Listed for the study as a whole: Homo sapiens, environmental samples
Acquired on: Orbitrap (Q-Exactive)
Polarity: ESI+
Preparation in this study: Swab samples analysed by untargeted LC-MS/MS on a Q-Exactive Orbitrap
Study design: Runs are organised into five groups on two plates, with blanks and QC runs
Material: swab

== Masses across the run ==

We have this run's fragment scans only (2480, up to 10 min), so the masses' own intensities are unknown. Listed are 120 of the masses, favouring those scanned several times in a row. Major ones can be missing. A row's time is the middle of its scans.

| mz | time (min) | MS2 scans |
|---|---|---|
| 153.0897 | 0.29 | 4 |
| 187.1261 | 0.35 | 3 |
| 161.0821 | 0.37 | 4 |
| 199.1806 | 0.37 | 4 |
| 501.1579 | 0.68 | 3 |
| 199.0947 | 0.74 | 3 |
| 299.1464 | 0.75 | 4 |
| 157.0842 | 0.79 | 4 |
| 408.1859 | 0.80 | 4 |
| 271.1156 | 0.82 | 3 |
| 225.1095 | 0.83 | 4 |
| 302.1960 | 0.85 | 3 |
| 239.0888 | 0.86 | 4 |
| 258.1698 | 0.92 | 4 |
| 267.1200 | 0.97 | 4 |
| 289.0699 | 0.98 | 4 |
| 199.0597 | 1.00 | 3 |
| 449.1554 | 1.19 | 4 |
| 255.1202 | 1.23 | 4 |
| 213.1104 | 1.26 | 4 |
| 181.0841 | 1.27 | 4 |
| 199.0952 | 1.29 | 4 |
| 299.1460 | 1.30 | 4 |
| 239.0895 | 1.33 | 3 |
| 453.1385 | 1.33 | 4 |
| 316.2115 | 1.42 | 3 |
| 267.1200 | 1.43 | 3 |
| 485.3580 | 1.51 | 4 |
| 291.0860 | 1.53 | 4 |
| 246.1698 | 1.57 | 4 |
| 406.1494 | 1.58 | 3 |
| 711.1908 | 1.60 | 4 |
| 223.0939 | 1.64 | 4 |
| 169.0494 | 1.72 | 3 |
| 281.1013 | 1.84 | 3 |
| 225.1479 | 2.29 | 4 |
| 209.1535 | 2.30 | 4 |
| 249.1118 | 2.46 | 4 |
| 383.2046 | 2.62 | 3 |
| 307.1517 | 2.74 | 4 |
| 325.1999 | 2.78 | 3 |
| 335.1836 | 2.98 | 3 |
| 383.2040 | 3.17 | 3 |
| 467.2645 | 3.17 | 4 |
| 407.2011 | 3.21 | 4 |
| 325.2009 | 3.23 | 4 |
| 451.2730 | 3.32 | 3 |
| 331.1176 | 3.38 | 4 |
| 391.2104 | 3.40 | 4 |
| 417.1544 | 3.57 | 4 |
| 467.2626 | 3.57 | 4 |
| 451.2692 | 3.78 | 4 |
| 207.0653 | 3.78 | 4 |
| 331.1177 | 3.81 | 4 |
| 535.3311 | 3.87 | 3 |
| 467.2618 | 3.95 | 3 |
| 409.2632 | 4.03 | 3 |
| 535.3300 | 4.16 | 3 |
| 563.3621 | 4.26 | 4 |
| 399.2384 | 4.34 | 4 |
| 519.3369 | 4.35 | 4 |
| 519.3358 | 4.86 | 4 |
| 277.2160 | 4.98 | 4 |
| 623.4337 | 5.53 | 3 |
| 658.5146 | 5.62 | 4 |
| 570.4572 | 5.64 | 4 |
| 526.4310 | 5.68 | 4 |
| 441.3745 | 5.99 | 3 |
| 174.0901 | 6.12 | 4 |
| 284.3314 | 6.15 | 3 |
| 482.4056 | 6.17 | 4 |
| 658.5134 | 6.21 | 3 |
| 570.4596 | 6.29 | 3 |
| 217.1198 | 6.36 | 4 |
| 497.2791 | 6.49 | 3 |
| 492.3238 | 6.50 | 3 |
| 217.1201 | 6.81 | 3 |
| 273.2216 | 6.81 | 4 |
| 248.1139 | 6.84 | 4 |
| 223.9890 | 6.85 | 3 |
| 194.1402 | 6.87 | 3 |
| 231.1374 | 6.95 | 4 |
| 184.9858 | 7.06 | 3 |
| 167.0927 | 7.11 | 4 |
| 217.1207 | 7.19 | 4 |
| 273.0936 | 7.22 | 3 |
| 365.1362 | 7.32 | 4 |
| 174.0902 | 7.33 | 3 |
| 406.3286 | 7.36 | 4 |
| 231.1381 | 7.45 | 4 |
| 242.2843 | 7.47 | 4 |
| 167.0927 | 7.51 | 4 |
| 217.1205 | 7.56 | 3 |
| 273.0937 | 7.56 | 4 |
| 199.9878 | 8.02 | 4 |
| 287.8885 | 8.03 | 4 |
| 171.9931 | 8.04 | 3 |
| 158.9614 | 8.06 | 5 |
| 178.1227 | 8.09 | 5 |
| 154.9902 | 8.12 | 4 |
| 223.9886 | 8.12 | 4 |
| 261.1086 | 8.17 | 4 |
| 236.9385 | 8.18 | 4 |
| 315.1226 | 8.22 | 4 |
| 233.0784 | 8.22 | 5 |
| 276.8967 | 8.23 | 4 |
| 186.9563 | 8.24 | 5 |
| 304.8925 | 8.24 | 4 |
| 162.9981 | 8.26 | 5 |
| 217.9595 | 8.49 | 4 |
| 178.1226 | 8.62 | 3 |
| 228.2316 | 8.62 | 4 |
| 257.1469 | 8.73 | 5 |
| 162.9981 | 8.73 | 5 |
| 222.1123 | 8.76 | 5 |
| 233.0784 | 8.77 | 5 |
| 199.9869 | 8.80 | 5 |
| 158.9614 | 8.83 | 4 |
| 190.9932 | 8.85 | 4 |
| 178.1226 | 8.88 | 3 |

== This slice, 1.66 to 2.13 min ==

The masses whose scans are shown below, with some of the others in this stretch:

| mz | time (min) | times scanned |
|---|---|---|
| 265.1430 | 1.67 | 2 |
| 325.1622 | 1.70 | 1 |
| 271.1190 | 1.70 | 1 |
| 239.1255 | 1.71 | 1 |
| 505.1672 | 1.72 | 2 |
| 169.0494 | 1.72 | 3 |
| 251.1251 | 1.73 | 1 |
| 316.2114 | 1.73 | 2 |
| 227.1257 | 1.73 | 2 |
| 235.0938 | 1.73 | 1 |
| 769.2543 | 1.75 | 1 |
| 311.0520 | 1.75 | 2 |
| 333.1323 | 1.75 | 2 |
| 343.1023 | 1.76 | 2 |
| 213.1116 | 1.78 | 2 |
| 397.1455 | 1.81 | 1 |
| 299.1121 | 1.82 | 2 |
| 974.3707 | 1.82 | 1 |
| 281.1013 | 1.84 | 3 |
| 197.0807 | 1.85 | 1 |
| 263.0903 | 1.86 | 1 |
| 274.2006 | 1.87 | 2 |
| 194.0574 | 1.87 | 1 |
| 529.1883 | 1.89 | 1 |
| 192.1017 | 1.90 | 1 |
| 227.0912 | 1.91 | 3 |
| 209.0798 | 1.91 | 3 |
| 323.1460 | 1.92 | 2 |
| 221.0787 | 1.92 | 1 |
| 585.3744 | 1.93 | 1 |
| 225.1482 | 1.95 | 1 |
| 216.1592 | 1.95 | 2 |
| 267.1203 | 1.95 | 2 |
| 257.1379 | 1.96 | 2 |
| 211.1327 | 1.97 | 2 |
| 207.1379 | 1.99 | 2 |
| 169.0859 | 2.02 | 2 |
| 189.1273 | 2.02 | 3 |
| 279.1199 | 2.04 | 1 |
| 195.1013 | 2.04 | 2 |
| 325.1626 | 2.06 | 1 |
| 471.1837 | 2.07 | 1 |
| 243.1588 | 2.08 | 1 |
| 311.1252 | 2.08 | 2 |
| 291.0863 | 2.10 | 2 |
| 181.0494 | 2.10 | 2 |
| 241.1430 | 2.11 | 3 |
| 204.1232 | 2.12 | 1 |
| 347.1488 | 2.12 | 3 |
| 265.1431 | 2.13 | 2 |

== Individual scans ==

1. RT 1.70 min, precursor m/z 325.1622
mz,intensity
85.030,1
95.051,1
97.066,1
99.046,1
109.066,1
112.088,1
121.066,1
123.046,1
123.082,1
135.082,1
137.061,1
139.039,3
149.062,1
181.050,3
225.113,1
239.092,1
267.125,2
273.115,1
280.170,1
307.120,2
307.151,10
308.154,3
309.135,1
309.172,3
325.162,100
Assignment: Likely formula C15H26O6 ([M+Na]+, ion C15H26NaO6+).

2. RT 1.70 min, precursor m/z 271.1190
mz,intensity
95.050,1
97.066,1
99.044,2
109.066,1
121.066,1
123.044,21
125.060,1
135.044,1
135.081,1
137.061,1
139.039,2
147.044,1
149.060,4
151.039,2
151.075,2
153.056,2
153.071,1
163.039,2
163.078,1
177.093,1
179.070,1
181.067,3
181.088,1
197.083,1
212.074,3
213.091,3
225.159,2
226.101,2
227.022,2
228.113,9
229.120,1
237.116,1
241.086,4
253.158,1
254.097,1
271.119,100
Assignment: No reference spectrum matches. Ranked ion formulas (unconfirmed): C14H15N4O2+, score 0.86. If right, neutral C14H14N4O2, [M+H]+. Assuming C14H15N4O2+: peaks explained: 228.113 C13H14N3O+, 151.075 C9H11O2+, 149.060 C9H9O2+, 147.044 C9H7O2+, 135.044 C8H7O2+, 125.060 C7H9O2+, 123.044 C7H7O2+, 99.044 C5H7O2+, 95.050 C6H7O+. Losses from the precursor: HNCO to 228.113.

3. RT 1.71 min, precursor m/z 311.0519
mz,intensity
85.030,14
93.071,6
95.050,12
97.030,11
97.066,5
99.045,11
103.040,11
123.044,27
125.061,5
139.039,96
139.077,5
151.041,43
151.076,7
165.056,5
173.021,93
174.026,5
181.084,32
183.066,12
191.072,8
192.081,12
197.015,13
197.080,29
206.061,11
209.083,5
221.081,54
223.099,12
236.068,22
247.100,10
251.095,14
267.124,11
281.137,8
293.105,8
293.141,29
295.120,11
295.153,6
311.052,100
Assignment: Composition C15H12NaO6+; not identified further. This ion alone may not settle the call.

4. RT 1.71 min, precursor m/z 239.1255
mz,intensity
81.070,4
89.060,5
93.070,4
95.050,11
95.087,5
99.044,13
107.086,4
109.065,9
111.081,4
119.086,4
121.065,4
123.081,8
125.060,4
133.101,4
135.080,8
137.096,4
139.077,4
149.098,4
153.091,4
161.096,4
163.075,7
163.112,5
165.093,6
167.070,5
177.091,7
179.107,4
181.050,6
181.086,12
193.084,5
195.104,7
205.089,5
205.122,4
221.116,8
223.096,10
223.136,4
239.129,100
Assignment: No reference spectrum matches. Ranked ion formulas (unconfirmed): C11H20NaO4+, score 0.12. Losses from the precursor: H2O to 221.116, C2H6O to 193.084. By mass alone: 111.081 C7H11O+, 99.044 C5H7O2+, 89.060 C4H9O2+, 81.070 C6H9+. Possible markers: 89.060 (polyethylene glycol unit).

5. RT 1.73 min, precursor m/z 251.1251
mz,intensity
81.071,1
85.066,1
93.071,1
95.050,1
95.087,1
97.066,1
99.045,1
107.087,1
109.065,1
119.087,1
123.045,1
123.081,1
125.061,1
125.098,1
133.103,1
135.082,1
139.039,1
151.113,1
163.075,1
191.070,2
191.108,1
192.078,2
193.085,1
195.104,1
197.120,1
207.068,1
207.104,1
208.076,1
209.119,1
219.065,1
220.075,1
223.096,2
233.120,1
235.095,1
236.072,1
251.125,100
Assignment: Likely formula C12H20O4 ([M+Na]+, ion C12H20NaO4+).

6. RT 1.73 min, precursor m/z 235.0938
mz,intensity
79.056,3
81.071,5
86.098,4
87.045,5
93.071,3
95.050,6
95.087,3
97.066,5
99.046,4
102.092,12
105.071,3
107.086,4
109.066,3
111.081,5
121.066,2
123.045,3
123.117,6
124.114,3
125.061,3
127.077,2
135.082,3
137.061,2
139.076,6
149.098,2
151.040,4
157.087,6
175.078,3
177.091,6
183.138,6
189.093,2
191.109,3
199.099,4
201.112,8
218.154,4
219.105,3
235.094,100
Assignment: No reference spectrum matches. No formula scored well. By mass alone: 157.087 C8H13O3+, 139.076 C8H11O2+, 123.117 C9H15+, 111.081 C7H11O+, 107.086 C8H11+, 102.092 C5H12NO+, 95.050 C6H7O+, 87.045 C4H7O2+.

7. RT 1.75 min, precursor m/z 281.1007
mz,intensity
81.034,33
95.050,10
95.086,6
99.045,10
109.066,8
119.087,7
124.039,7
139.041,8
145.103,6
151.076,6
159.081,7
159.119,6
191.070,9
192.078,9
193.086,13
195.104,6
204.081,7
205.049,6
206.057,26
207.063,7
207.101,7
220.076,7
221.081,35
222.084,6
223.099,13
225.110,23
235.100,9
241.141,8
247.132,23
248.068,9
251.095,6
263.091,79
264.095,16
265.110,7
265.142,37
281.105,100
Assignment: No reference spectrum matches. No formula scored well. Losses from the precursor: H2O to 263.091, C2H4O2 to 221.081. By mass alone: 124.039 C6H6NO2+, 99.045 C5H7O2+, 95.086 C7H11+, 95.050 C6H7O+, 81.034 C5H5O+.

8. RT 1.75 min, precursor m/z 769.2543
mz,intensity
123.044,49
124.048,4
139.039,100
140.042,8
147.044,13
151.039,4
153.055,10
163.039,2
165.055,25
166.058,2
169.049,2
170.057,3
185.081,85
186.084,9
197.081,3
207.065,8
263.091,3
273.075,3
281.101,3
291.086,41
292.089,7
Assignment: Tentative composition C35H45O19+.
Fragment ions: 291.086 = C15H15O6+ | 207.065 = C11H11O4+ | 185.081 = C9H13O4+ | 165.055 = C9H9O3+ | 153.055 = C8H9O3+ | 147.044 = C9H7O2+ | 139.039 = C7H7O3+ | 123.044 = C7H7O2+

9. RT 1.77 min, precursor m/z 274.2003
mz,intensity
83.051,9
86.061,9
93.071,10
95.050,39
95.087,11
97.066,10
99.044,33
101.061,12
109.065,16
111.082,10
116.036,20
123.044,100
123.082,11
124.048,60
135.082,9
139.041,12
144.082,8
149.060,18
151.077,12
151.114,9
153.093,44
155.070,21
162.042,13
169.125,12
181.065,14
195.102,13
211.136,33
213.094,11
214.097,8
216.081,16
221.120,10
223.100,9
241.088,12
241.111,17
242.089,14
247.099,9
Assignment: Tentative composition C14H28NO4+. A better scan would help confirm this. Some main peaks are unassigned, so the spectrum may be mixed.

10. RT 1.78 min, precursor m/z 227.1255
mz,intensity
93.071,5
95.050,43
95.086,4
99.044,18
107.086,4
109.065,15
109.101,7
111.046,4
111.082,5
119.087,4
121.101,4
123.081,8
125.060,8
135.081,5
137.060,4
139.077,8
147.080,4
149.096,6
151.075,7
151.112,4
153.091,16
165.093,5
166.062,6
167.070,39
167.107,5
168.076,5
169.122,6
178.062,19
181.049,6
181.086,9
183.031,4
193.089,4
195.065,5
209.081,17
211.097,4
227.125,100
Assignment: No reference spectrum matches. No formula scored well.

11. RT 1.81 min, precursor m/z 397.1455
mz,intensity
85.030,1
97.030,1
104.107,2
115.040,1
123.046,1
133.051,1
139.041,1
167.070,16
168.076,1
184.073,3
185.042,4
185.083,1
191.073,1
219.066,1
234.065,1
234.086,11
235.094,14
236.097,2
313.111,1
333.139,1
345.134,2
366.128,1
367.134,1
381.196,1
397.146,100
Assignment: Likely formula C17H26O9 ([M+Na]+, ion C17H26NaO9+).
Fragment ions: 397.146 = C17H26NaO9+ (precursor) | 235.094 = C11H16NaO4+ | 234.086 = C11H15NaO4+• | 185.042 = C6H10NaO5+ | 167.070 = C9H11O3+ | 133.051 = C5H9O4+
Structure candidates for C17H26O9 [M+Na]+, most likely first: Dihydrosyringin, COc1cc(CCCO)cc(OC)c1OC1OC(CO)C(O)C(O)C1O, p=25% | none of these, p=75%

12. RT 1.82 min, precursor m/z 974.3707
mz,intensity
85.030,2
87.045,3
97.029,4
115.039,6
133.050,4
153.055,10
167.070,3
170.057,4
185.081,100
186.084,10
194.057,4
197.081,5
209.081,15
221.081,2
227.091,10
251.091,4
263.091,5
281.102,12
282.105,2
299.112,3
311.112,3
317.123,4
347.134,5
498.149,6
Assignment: Tentative composition C40H64NO26+.
Fragment ions: 498.149 = C36H20NO2+ | 347.134 = C15H23O9+ | 317.123 = C14H21O8+ | 281.102 = C14H17O6+ | 263.091 = C14H15O5+ | 227.091 = C11H15O5+ | 209.081 = C11H13O4+ | 197.081 = C10H13O4+ | 185.081 = C9H13O4+ | 153.055 = C8H9O3+ | 133.050 = C5H9O4+ | 115.039 = C5H7O3+

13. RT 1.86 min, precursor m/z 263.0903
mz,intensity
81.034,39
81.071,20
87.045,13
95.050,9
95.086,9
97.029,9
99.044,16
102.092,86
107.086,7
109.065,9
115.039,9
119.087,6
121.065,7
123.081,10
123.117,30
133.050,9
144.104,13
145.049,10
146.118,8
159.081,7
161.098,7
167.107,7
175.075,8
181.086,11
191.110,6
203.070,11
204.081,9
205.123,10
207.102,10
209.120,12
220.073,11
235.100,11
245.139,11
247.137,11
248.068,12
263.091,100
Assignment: Tentative composition C14H15O5+. A better scan would help confirm this.
Fragment ions: 263.091 = C14H15O5+ (precursor) | 248.068 = C13H12O5+• | 220.073 = C12H12O4+• | 207.102 = C12H15O3+ loss of C2O2 | 203.070 = C12H11O3+ loss of C2H4O2 | 181.086 = C10H13O3+ loss of C4H2O2 | 175.075 = C11H11O2+ loss of C3H4O3 | 159.081 = C11H11O+ | 145.049 = C6H9O4+ | 133.050 = C5H9O4+ | 121.065 = C8H9O+ | 115.039 = C5H7O3+ | 109.065 = C7H9O+ | 107.086 = C8H11+ | 99.044 = C5H7O2+ | 97.029 = C5H5O2+ | 95.086 = C7H11+ | 95.050 = C6H7O+ | 87.045 = C4H7O2+ | 81.071 = C6H9+ | 81.034 = C5H5O+

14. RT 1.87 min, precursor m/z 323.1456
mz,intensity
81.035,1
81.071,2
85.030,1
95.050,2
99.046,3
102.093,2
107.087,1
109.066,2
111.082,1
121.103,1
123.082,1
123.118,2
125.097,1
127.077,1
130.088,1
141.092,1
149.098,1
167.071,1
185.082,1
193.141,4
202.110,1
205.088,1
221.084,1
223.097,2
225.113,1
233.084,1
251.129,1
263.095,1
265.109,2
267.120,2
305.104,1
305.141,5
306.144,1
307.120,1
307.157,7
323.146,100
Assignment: Tentative composition C15H24NaO6+. A better scan would help confirm this.

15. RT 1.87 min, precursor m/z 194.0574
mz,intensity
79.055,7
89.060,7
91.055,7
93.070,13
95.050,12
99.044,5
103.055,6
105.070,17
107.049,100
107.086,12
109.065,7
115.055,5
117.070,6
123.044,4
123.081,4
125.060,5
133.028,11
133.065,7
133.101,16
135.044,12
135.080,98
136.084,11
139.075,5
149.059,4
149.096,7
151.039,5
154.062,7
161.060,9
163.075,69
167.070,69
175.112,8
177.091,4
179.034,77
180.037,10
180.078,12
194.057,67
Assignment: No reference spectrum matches. No formula scored well. By mass alone: 117.070 C9H9+, 115.055 C9H7+, 103.055 C8H7+, 99.044 C5H7O2+, 95.050 C6H7O+, 91.055 C7H7+, 89.060 C4H9O2+, 79.055 C6H7+.

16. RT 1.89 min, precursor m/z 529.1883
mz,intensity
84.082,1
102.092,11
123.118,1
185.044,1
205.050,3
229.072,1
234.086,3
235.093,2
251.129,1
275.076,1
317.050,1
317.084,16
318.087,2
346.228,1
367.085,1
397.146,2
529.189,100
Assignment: Likely formula C22H34O13 ([M+Na]+, ion C22H34NaO13+).
Fragment ions: 529.189 = C22H34NaO13+ (precursor) | 397.146 = C17H26NaO9+ | 367.085 = C11H20NaO12+ | 317.084 = C11H18NaO9+ | 317.050 = C12H13O10+ | 234.086 = C11H15NaO4+• | 205.050 = C11H9O4+ | 185.044 = C8H9O5+ | 123.118 = C9H15+

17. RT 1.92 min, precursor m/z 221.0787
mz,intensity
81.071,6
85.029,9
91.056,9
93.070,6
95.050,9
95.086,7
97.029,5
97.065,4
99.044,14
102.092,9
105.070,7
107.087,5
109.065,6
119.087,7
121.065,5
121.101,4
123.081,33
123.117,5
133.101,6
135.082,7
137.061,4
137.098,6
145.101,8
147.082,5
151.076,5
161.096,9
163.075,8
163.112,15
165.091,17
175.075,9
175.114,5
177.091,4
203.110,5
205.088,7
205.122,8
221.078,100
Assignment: Likely formula C10H14O4 ([M+Na]+, ion C10H14NaO4+).
Fragment ions: 221.078 = C10H14NaO4+ (precursor) | 163.075 = C10H11O2+ | 151.076 = C9H11O2+ loss of CH3NaO2 | 121.065 = C8H9O+ | 109.065 = C7H9O+ | 105.070 = C8H9+ | 99.044 = C5H7O2+ | 97.065 = C6H9O+ | 97.029 = C5H5O2+ | 95.086 = C7H11+ | 95.050 = C6H7O+ | 93.070 = C7H9+ | 85.029 = C4H5O2+ | 81.071 = C6H9+
Structure candidates for C10H14O4 [M+Na]+, most likely first: Guaifenesin, COc1ccccc1OCC(O)CO, p=8% | Stagonolide d, CC1OC(=O)CCC(O)C=CC2OC12, p=5% | none of these, p=87%

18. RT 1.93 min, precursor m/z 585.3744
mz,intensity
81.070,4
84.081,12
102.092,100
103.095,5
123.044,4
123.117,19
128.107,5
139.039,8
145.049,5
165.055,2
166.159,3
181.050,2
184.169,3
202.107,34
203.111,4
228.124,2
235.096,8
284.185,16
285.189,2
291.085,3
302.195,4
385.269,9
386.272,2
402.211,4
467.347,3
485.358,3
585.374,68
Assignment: Tentative composition C30H53N2O9+.
Fragment ions: 585.374 = C30H53N2O9+ (precursor) | 402.211 = C19H32NO8+ | 385.269 = C20H37N2O5+ | 284.185 = C15H26NO4+ | 235.096 = C13H15O4+ | 202.107 = C9H16NO4+ | 145.049 = C6H9O4+ | 139.039 = C7H7O3+ | 128.107 = C7H14NO+ | 123.117 = C9H15+ | 102.092 = C5H12NO+ | 84.081 = C5H10N+
Structure candidates for C30H52N2O9 [M+H]+, most likely first: CC1(C)CC(OC(=O)CCC(=O)OC2CC(C)(C)N(CCOC(=O)CCC(=O)O)C(C)(C)C2)CC(C)(C)N1CCO (in silico), p=10% | none of these, p=90%

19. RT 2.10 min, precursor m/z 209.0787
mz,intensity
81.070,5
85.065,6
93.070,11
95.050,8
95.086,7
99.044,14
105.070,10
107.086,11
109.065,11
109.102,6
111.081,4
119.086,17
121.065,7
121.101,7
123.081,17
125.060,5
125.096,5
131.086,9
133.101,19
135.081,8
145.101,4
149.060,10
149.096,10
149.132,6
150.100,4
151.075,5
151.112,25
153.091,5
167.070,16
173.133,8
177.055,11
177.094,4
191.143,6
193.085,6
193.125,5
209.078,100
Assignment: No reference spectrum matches. No formula scored well. By mass alone: 125.060 C7H9O2+, 111.081 C7H11O+, 109.102 C8H13+, 109.065 C7H9O+, 107.086 C8H11+, 99.044 C5H7O2+, 95.086 C7H11+, 95.050 C6H7O+, 93.070 C7H9+, 85.065 C5H9O+, 81.070 C6H9+.

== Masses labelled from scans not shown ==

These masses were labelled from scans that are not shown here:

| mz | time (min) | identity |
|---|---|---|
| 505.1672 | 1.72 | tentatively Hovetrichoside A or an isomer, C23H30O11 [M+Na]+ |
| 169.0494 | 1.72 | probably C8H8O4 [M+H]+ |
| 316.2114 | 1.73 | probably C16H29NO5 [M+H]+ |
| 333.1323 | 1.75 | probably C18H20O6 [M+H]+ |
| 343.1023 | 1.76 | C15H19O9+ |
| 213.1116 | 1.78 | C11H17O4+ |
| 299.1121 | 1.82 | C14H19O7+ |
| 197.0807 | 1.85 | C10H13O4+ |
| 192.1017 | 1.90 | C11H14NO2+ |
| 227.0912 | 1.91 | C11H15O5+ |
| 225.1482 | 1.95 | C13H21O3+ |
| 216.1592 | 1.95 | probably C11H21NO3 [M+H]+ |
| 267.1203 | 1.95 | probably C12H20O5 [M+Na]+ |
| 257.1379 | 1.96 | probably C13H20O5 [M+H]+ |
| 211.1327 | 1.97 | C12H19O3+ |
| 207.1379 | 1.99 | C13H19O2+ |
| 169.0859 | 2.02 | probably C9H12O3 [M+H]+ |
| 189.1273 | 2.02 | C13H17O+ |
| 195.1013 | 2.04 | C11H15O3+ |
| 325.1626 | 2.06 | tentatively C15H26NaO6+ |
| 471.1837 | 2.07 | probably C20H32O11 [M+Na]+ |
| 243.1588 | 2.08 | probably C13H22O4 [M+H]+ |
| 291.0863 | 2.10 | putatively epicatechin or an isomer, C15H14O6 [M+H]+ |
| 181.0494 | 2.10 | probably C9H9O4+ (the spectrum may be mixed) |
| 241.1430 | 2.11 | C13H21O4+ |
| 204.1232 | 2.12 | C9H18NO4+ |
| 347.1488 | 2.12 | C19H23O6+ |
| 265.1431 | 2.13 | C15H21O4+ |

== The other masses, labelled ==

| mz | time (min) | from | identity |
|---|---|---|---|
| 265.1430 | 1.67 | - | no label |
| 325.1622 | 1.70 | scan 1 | probably C15H26O6 [M+Na]+ |
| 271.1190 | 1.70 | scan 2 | no label |
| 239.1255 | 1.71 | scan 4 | no label |
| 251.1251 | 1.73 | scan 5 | probably C12H20O4 [M+Na]+ |
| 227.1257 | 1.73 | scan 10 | no label |
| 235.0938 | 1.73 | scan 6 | no label |
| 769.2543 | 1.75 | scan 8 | tentatively C35H45O19+ |
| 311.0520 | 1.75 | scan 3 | probably C15H12NaO6+ |
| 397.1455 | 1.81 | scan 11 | probably C17H26O9 [M+Na]+ |
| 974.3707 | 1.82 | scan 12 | tentatively C40H64NO26+ |
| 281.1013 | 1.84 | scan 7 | no label |
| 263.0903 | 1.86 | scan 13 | tentatively C14H15O5+ |
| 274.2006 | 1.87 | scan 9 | tentatively C14H28NO4+ (the spectrum may be mixed) |
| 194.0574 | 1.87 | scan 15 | no label |
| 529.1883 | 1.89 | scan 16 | probably C22H34O13 [M+Na]+ |
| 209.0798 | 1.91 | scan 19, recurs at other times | no label (perhaps background, or a peak's tail) |
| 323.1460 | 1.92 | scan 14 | tentatively C15H24NaO6+ |
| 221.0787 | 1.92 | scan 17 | probably C10H14O4 [M+Na]+ |
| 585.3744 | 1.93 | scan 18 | tentatively C30H53N2O9+ |
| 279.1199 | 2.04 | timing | probably [M+Na]+ of the molecule that gives 257.1379 (C13H20O5) |
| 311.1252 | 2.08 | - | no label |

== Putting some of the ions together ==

- At 1.96 min, 2 masses probably come from one molecule, C13H20O5: 257.1379 [M+H]+ and 279.1199 [M+Na]+.